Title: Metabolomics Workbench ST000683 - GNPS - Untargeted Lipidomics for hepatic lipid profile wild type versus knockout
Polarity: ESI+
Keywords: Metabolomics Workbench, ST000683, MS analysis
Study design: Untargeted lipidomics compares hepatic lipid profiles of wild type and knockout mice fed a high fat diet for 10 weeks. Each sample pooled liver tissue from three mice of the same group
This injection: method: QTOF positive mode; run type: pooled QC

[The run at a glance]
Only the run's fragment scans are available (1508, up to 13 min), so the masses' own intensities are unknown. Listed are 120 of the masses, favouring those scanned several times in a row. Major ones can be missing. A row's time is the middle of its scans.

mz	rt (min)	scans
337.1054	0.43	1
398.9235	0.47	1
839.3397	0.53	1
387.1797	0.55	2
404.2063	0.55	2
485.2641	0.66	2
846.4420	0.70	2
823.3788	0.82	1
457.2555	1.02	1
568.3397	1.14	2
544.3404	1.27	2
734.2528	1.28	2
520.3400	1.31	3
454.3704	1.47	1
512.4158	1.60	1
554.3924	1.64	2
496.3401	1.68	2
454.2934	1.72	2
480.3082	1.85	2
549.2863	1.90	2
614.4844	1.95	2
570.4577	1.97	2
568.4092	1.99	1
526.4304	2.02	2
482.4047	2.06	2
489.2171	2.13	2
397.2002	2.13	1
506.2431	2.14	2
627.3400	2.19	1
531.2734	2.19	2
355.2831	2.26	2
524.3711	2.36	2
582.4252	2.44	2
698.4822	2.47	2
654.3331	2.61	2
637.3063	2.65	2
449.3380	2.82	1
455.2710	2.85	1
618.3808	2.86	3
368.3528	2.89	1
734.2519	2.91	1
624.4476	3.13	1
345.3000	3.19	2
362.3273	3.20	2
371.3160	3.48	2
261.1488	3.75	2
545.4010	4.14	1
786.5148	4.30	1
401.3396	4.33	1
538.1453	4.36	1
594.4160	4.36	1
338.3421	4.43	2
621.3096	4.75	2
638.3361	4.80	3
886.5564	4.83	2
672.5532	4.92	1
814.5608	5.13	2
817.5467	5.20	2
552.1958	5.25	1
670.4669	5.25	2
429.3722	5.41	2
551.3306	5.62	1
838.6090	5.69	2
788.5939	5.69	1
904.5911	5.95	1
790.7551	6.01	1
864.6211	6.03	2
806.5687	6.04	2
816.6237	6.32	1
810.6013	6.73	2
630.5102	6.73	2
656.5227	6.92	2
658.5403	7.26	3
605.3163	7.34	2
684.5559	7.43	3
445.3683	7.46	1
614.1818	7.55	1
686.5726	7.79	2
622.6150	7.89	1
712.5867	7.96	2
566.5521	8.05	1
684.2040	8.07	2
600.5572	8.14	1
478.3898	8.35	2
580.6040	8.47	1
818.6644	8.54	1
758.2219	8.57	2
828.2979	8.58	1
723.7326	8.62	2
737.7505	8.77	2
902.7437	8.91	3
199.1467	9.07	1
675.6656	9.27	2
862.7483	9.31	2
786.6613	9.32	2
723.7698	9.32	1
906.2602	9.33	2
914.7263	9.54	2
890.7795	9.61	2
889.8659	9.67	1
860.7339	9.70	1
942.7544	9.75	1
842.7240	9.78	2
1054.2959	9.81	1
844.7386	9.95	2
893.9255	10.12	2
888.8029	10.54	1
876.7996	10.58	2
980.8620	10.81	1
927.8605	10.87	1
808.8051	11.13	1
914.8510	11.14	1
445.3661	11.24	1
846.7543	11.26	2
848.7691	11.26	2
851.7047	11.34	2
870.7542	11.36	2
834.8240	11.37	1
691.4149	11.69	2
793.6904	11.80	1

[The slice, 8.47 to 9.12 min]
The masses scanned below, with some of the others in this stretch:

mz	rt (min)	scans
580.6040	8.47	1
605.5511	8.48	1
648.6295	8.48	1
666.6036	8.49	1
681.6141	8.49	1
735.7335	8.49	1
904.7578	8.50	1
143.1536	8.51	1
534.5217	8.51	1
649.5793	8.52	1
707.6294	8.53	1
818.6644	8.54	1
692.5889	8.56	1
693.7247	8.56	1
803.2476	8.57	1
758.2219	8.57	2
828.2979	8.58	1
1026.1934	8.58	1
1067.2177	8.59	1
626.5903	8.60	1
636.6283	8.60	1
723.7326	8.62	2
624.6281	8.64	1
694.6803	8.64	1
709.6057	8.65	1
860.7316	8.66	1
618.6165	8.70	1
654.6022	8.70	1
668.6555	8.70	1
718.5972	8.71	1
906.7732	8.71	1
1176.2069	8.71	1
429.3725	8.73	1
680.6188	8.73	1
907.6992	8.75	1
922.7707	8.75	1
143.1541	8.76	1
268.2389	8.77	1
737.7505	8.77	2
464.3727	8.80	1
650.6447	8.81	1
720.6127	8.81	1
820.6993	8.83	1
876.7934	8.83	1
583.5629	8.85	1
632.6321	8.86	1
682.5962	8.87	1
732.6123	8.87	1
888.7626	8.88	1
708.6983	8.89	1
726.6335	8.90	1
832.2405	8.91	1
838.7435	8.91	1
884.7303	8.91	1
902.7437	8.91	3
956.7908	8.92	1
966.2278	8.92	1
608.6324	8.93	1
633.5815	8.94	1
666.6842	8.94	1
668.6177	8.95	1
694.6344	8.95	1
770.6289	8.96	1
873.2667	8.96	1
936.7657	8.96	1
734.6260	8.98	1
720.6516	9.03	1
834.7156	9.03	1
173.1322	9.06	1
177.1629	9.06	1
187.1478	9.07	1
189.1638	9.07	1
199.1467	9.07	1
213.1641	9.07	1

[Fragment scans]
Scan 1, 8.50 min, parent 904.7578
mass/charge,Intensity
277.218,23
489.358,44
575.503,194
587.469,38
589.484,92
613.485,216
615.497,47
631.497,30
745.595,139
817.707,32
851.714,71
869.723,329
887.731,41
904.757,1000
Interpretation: Ion C55H102NO8+, likely [M+NH4]+ of C55H98O8; structure open.
Assigned peaks:
277.218 C18H29O2+
489.358 C30H49O5+
575.503 C37H67O4+
587.469 C37H63O5+
589.484 C37H65O5+
615.497 C39H67O5+
631.497 C39H67O6+
745.595 C46H81O7+
851.714 C55H95O6+ loss of 2 H2O + NH3
869.723 C55H97O7+ loss of H2O + NH3
887.731 C55H99O8+ loss of NH3
904.757 C55H102NO8+ (precursor)

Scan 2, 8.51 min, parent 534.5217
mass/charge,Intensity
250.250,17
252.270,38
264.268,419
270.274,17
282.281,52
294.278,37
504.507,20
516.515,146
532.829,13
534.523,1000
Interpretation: The fragments point to ceramide: Cer 18:1;O2/17:0, C35H69NO3, [M+H-H2O]+. Double-bond positions are not determined.
Assigned peaks:
252.270 C17H34N+
264.268 C18H34N+
282.281 C18H36NO+
294.278 C19H36NO+
516.515 C35H66NO+ loss of H2O
534.523 C35H68NO2+ (precursor)

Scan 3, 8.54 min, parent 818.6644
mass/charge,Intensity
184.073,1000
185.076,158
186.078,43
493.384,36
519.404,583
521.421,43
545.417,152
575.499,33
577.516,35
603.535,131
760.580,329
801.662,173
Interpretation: Fragments are those of a phosphatidylcholine. Mass fits PC 38:0, C46H92NO8P, as [M+H]+. Sum composition; the individual chains are not resolved.
Assigned peaks:
184.073 C5H15NO4P+
760.580 C42H83NO8P+ loss of C4H10

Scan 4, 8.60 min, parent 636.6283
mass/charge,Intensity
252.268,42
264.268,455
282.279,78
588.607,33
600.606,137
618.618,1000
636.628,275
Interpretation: Level 3: Cer 18:1;O2/23:0 | C41H81NO3 | [M+H]+.
Assigned peaks:
252.268 C17H34N+
264.268 C18H34N+
282.279 C18H36NO+
600.606 C41H78NO+ loss of 2 H2O
618.618 C41H80NO2+ loss of H2O
636.628 C41H82NO3+ (precursor)

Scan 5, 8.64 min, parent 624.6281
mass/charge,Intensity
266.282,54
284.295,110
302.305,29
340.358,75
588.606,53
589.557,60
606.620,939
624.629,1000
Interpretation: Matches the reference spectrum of Cer 40:0;O2: C40H81NO3, ion [M+H]+. Only the total of carbons and double bonds is known.
Assigned peaks:
284.295 C18H38NO+
302.305 C18H40NO2+
340.358 C22H46NO+
588.606 C40H78NO+ loss of 2 H2O
606.620 C40H80NO2+ loss of H2O
624.629 C40H82NO3+ (precursor)

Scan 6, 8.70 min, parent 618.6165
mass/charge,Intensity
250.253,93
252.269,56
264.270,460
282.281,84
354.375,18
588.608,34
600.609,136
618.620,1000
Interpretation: The ion is C41H80NO2+. Class: Sphingolipids.
Assigned peaks:
250.253 C17H32N+
252.269 C17H34N+
264.270 C18H34N+
282.281 C18H36NO+
588.608 C40H78NO+ loss of CH2O
600.609 C41H78NO+ loss of H2O
618.620 C41H80NO2+ (precursor)

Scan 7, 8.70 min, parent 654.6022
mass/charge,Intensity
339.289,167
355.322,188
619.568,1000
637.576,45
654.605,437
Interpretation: Ion C40H80NO5+, likely [M+NH4]+ of C40H76O5; structure open.
Assigned peaks:
339.289 C21H39O3+
355.322 C22H43O3+
619.568 C40H75O4+ loss of H2O + NH3
637.576 C40H77O5+ loss of NH3
654.605 C40H80NO5+ (precursor)

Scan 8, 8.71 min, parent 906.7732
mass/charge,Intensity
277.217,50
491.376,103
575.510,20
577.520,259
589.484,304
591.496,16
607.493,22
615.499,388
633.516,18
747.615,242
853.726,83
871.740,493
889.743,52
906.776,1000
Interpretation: The ion is C55H104NO8+.
Assigned peaks:
277.217 C18H29O2+
577.520 C37H69O4+
589.484 C37H65O5+
607.493 C37H67O6+
747.615 C46H83O7+
853.726 C55H97O6+ loss of 2 H2O + NH3
871.740 C55H99O7+ loss of H2O + NH3
906.776 C55H104NO8+ (precursor)

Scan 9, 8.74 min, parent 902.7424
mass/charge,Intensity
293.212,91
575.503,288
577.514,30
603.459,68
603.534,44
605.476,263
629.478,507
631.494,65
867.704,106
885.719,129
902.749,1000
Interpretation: Best ion formula, uncertain: C55H100NO8+.
Assigned peaks:
293.212 C18H29O3+
575.503 C37H67O4+
603.459 C37H63O6+
603.534 C39H71O4+
605.476 C37H65O6+
629.478 C39H65O6+
631.494 C39H67O6+
867.704 C55H95O7+ loss of H2O + NH3
885.719 C55H97O8+ loss of NH3
902.749 C55H100NO8+ (precursor)

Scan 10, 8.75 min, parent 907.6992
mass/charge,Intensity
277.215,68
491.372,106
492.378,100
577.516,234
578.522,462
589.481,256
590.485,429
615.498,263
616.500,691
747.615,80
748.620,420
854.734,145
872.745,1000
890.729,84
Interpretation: The ion is C55H96NaO8+. Another ion of the same compound would help confirm this.

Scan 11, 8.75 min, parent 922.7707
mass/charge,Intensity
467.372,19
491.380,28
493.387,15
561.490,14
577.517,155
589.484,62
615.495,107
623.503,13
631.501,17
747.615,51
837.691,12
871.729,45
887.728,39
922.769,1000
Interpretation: Best ion formula, uncertain: C55H104NO9+.
Assigned peaks:
467.372 C28H51O5+
561.490 C36H65O4+
577.517 C37H69O4+
589.484 C37H65O5+
747.615 C46H83O7+
871.729 C54H97NO7+•
887.728 C55H99O8+ loss of H2O + NH3
922.769 C55H104NO9+ (precursor)

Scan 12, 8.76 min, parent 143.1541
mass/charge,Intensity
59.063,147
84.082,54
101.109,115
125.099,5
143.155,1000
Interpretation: Best ion formula, uncertain: C8H19N2+. This spectrum alone may not be enough to confirm it.

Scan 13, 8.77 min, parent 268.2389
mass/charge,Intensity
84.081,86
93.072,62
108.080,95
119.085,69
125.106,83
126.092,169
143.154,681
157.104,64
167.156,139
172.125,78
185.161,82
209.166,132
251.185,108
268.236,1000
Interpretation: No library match. No confident formula. Losses from the precursor: C3H9N to 209.166. By mass alone: 143.154 C8H19N2+, 126.092 C7H12NO+, 84.081 C5H10N+.

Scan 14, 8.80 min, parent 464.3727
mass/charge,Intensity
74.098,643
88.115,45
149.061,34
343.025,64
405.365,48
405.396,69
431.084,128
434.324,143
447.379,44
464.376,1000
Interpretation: Best ion formula, uncertain: C28H50NO4+. A better scan would help confirm this.

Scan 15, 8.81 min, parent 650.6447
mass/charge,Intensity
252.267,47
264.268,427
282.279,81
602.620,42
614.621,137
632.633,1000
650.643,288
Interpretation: The fragments point to ceramide: Cer 18:1;O2/24:0, C42H83NO3, [M+H]+.
Assigned peaks:
252.267 C17H34N+
264.268 C18H34N+
282.279 C18H36NO+
602.620 C41H80NO+ loss of CH4O2
614.621 C42H80NO+ loss of 2 H2O
632.633 C42H82NO2+ loss of H2O
650.643 C42H84NO3+ (precursor)

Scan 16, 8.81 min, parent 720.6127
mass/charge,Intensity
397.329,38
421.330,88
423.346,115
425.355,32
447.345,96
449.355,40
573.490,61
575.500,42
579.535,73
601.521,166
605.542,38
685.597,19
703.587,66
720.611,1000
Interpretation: The ion is C44H82NO6+.
Assigned peaks:
397.329 C24H45O4+
421.330 C26H45O4+
423.346 C26H47O4+
447.345 C28H47O4+
573.490 C37H65O4+
575.500 C37H67O4+
579.535 C37H71O4+
601.521 C39H69O4+
605.542 C38H71NO4+•
685.597 C44H79NO4+•
703.587 C44H79O6+ loss of NH3
720.611 C44H82NO6+ (precursor)

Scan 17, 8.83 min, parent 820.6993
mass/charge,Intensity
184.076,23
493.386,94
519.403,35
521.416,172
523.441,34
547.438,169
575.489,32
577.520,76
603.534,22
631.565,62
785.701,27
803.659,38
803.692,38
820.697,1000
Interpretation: Best ion formula, uncertain: C50H94NO7+.
Assigned peaks:
184.076 C12H10NO+
493.386 C30H53O5+
519.403 C32H55O5+
547.438 C34H59O5+
575.489 C33H67O7+
577.520 C37H69O4+
603.534 C39H71O4+
631.565 C41H75O4+
820.697 C50H94NO7+ (precursor)

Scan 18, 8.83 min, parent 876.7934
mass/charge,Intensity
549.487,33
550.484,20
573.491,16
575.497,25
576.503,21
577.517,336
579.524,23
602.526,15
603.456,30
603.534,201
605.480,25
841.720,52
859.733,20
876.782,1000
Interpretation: Best ion formula, uncertain: C55H104NO6+.

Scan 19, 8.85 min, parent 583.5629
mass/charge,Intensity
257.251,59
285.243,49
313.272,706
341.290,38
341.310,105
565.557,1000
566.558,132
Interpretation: The ion is C37H75O4+.
Assigned peaks:
285.243 C17H33O3+
313.272 C19H37O3+
565.557 C37H73O3+ loss of H2O

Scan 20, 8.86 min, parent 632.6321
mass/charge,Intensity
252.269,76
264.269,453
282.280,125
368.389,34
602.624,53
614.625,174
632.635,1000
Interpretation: Elutes with scan 15, and together they fit one molecule, C42H83NO3, as [M+H]+ there and [M+H-H2O]+ here. The ion is then C42H82NO2+.
Assigned peaks:
252.269 C17H34N+
264.269 C18H34N+
282.280 C18H36NO+
368.389 C24H50NO+
602.624 C41H80NO+ loss of CH2O
614.625 C42H80NO+ loss of H2O
632.635 C42H82NO2+ (precursor)

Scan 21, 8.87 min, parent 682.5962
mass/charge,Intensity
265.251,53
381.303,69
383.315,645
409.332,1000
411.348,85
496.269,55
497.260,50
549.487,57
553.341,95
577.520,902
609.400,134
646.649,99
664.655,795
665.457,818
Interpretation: Lipid: TG 38:1 (C41H76O6, [M+NH4]+).
Assigned peaks:
383.315 C23H43O4+
409.332 C25H45O4+
411.348 C25H47O4+
549.487 C35H65O4+
577.520 C37H69O4+

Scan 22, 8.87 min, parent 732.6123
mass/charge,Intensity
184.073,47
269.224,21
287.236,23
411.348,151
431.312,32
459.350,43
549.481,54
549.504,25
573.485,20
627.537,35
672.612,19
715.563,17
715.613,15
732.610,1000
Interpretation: Precursor ion composition C45H82NO6+; no structure assigned.
Assigned peaks:
287.236 C20H31O+
411.348 C25H47O4+
459.350 C29H47O4+
573.485 C37H65O4+
715.613 C45H81NO5+•
732.610 C45H82NO6+ (precursor)

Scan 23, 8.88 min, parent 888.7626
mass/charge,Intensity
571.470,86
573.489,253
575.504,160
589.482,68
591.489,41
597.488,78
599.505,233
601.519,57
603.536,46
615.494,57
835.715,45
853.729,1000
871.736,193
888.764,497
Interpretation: Ion C55H102NO7+, likely [M+NH4]+ of C55H98O7; structure open.
Assigned peaks:
571.470 C37H63O4+
573.489 C37H65O4+
575.504 C37H67O4+
589.482 C37H65O5+
599.505 C39H67O4+
601.519 C39H69O4+
603.536 C39H71O4+
835.715 C55H95O5+ loss of 2 H2O + NH3
853.729 C55H97O6+ loss of H2O + NH3
871.736 C55H99O7+ loss of NH3
888.764 C55H102NO7+ (precursor)

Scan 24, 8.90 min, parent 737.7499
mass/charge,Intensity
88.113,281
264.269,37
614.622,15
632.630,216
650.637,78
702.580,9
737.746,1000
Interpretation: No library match. Tentative formulas, best first: C47H97N2O3+ 0.26. By mass alone: 88.113 C5H14N+.

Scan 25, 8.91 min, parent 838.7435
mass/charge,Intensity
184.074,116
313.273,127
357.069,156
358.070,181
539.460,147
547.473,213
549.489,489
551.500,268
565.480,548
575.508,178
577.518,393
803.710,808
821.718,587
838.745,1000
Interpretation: Best ion formula, uncertain: C51H100NO7+.
Assigned peaks:
313.273 C19H37O3+
549.489 C35H65O4+
551.500 C35H67O4+
565.480 C35H65O5+
577.518 C37H69O4+
803.710 C51H95O6+ loss of H2O + NH3
821.718 C51H97O7+ loss of NH3
838.745 C51H100NO7+ (precursor)

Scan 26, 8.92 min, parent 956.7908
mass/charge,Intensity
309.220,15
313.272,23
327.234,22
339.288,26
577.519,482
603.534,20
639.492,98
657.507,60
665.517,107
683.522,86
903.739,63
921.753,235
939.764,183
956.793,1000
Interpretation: Best ion formula, uncertain: C59H106NO8+.
Assigned peaks:
313.272 C19H37O3+
327.234 C22H31O2+
339.288 C21H39O3+
577.519 C37H69O4+
603.534 C39H71O4+
657.507 C41H69O6+
683.522 C43H71O6+
903.739 C59H99O6+ loss of 2 H2O + NH3
921.753 C59H101O7+ loss of H2O + NH3
939.764 C59H103O8+ loss of NH3
956.793 C59H106NO8+ (precursor)

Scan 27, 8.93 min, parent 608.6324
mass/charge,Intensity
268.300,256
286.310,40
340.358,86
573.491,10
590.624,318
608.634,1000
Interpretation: Ion C40H82NO2+, likely [M+H]+ of C40H81NO2; structure open.
Assigned peaks:
268.300 C18H38N+
286.310 C18H40NO+
340.358 C22H46NO+
590.624 C40H80NO+ loss of H2O
608.634 C40H82NO2+ (precursor)

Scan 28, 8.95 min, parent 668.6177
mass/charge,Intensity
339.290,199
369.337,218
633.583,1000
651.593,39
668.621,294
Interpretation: Fragments are those of a diacylglycerol. Mass fits DG 18:1_20:0, C41H78O5, as [M+NH4]+. Chain lengths come from the fragments; sn-positions and double-bond positions are open.
Assigned peaks:
339.290 C21H39O3+
369.337 C23H45O3+
633.583 C41H77O4+ loss of H2O + NH3
668.621 C41H82NO5+ (precursor)

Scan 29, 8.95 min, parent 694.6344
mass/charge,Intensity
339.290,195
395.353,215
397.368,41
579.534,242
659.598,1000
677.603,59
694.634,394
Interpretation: Level 3: DG 18:1_22:1 | C43H80O5 | [M+NH4]+. Double-bond positions are not determined.
Assigned peaks:
339.290 C21H39O3+
395.353 C25H47O3+
397.368 C25H49O3+
579.534 C37H71O4+
659.598 C43H79O4+ loss of H2O + NH3
694.634 C43H84NO5+ (precursor)

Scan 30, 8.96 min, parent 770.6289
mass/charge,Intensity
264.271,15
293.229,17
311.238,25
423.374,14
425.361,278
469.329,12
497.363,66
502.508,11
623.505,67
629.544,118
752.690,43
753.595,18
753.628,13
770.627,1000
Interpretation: [M+NH4]+ of TG 45:6, C48H80O6 (rule-based lipid annotation).
Assigned peaks:
293.229 C22H29+
311.238 C22H31O+
425.361 C26H49O4+
469.329 C30H45O4+
497.363 C32H49O4+
623.505 C41H67O4+
770.627 C48H84NO6+ (precursor)

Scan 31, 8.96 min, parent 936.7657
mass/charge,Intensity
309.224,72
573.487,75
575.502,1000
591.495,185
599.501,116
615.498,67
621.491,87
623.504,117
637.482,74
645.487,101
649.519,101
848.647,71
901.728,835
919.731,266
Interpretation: Best ion formula, uncertain: C59H102NO7+.
Assigned peaks:
309.224 C22H29O+
573.487 C37H65O4+
575.502 C37H67O4+
591.495 C37H67O5+
599.501 C39H67O4+
615.498 C39H67O5+
621.491 C41H65O4+
623.504 C41H67O4+
637.482 C41H65O5+
649.519 C43H69O4+
901.728 C59H97O6+ loss of H2O + NH3

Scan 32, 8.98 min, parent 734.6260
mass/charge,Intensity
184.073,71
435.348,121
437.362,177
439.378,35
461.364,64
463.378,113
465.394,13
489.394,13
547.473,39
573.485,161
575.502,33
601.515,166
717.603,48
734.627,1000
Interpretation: triacylglycerol; TG 42:3; C45H80O6; [M+NH4]+. Only the total of carbons and double bonds is known.
Assigned peaks:
435.348 C27H47O4+
437.362 C27H49O4+
439.378 C27H51O4+
461.364 C29H49O4+
463.378 C29H51O4+
465.394 C29H53O4+
489.394 C31H53O4+
547.473 C35H63O4+
573.485 C37H65O4+
575.502 C37H67O4+
717.603 C45H81O6+ loss of NH3
734.627 C45H84NO6+ (precursor)

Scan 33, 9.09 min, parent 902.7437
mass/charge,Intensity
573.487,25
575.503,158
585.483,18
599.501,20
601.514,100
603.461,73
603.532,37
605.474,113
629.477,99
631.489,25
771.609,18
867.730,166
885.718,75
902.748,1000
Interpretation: The ion is C55H100NO8+.
Assigned peaks:
573.487 C37H65O4+
575.503 C37H67O4+
599.501 C39H67O4+
603.461 C37H63O6+
603.532 C39H71O4+
605.474 C37H65O6+
629.477 C39H65O6+
771.609 C48H83O7+
867.730 C55H97NO6+•
885.718 C55H97O8+ loss of NH3
902.748 C55H100NO8+ (precursor)

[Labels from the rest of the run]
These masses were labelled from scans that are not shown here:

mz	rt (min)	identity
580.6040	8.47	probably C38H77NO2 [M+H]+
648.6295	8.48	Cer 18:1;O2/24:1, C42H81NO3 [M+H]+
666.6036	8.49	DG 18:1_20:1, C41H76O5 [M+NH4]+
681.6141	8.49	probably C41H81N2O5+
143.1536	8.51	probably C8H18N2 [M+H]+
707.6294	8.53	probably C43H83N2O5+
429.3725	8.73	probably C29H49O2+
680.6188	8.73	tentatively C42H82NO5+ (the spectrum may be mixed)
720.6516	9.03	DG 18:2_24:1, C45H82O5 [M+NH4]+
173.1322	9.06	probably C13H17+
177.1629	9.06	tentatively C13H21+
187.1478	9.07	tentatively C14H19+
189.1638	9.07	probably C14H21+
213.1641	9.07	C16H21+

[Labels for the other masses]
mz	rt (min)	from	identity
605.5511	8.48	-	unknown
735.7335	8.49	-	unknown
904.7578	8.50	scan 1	probably C55H98O8 [M+NH4]+
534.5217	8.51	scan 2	Cer 18:1;O2/17:0, C35H69NO3 [M+H-H2O]+
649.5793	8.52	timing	probably [M+H]+ of the molecule that gives 666.6036 (DG 18:1_20:1)
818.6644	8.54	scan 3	PC 38:0, C46H92NO8P [M+H]+
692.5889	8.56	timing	probably [M+2Na-H]+ of the molecule that gives 648.6295 (Cer 18:1;O2/24:1)
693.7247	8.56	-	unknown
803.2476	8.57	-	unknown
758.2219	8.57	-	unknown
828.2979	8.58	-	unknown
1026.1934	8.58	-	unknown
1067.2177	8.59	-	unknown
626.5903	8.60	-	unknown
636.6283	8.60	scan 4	Cer 18:1;O2/23:0, C41H81NO3 [M+H]+
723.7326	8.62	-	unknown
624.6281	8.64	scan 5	putatively Cer 40:0;O2, C40H81NO3 [M+H]+
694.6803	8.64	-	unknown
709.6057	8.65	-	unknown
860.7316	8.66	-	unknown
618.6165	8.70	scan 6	C41H80NO2+
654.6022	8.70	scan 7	probably C40H76O5 [M+NH4]+
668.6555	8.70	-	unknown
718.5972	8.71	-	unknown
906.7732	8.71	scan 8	C55H104NO8+
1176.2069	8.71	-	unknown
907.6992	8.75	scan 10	probably C55H96NaO8+
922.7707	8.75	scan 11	tentatively C55H104NO9+
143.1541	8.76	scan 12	tentatively C8H19N2+
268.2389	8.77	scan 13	unknown
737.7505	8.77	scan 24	unknown
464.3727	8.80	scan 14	tentatively C28H50NO4+
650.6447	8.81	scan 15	Cer 18:1;O2/24:0, C42H83NO3 [M+H]+
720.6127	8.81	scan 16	C44H82NO6+
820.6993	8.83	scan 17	tentatively C50H94NO7+
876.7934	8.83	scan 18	perhaps an isotope peak of C55H104NO6+
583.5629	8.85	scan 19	C37H75O4+
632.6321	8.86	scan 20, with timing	probably [M+H-H2O]+ of the molecule that gives 650.6447 (Cer 18:1;O2/24:0)
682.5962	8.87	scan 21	TG 38:1, C41H76O6 [M+NH4]+
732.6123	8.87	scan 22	C45H82NO6+
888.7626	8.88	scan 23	probably C55H98O7 [M+NH4]+
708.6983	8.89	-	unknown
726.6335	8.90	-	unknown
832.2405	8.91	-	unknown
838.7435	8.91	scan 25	tentatively C51H100NO7+
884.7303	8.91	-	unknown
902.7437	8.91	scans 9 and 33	tentatively C55H100NO8+
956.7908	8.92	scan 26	tentatively C59H106NO8+
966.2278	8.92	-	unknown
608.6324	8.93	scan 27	probably C40H81NO2 [M+H]+
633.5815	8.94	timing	probably [M+H-H2O]+ of the molecule that gives 668.6177 (DG 18:1_20:0)
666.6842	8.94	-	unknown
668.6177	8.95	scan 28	DG 18:1_20:0, C41H78O5 [M+NH4]+
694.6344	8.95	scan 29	DG 18:1_22:1, C43H80O5 [M+NH4]+
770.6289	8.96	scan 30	TG 45:6, C48H80O6 [M+NH4]+
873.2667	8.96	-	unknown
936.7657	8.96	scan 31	tentatively C59H102NO7+
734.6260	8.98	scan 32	TG 42:3, C45H80O6 [M+NH4]+
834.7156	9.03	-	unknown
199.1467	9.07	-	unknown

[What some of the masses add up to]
- At 8.48 min, 2 masses probably come from one molecule, Cer 18:1;O2/24:1 (C42H81NO3): 648.6295 [M+H]+ and 692.5889 [M+2Na-H]+.
- At 8.49 min, 2 masses probably come from one molecule, DG 18:1_20:1 (C41H76O5): 666.6036 [M+NH4]+ and 649.5793 [M+H]+.
- At 8.81 min, 2 masses probably come from one molecule, Cer 18:1;O2/24:0 (C42H83NO3): 650.6447 [M+H]+ and 632.6321 [M+H-H2O]+.
- At 8.95 min, 2 masses probably come from one molecule, DG 18:1_20:0 (C41H78O5): 668.6177 [M+NH4]+ and 633.5815 [M+H-H2O]+.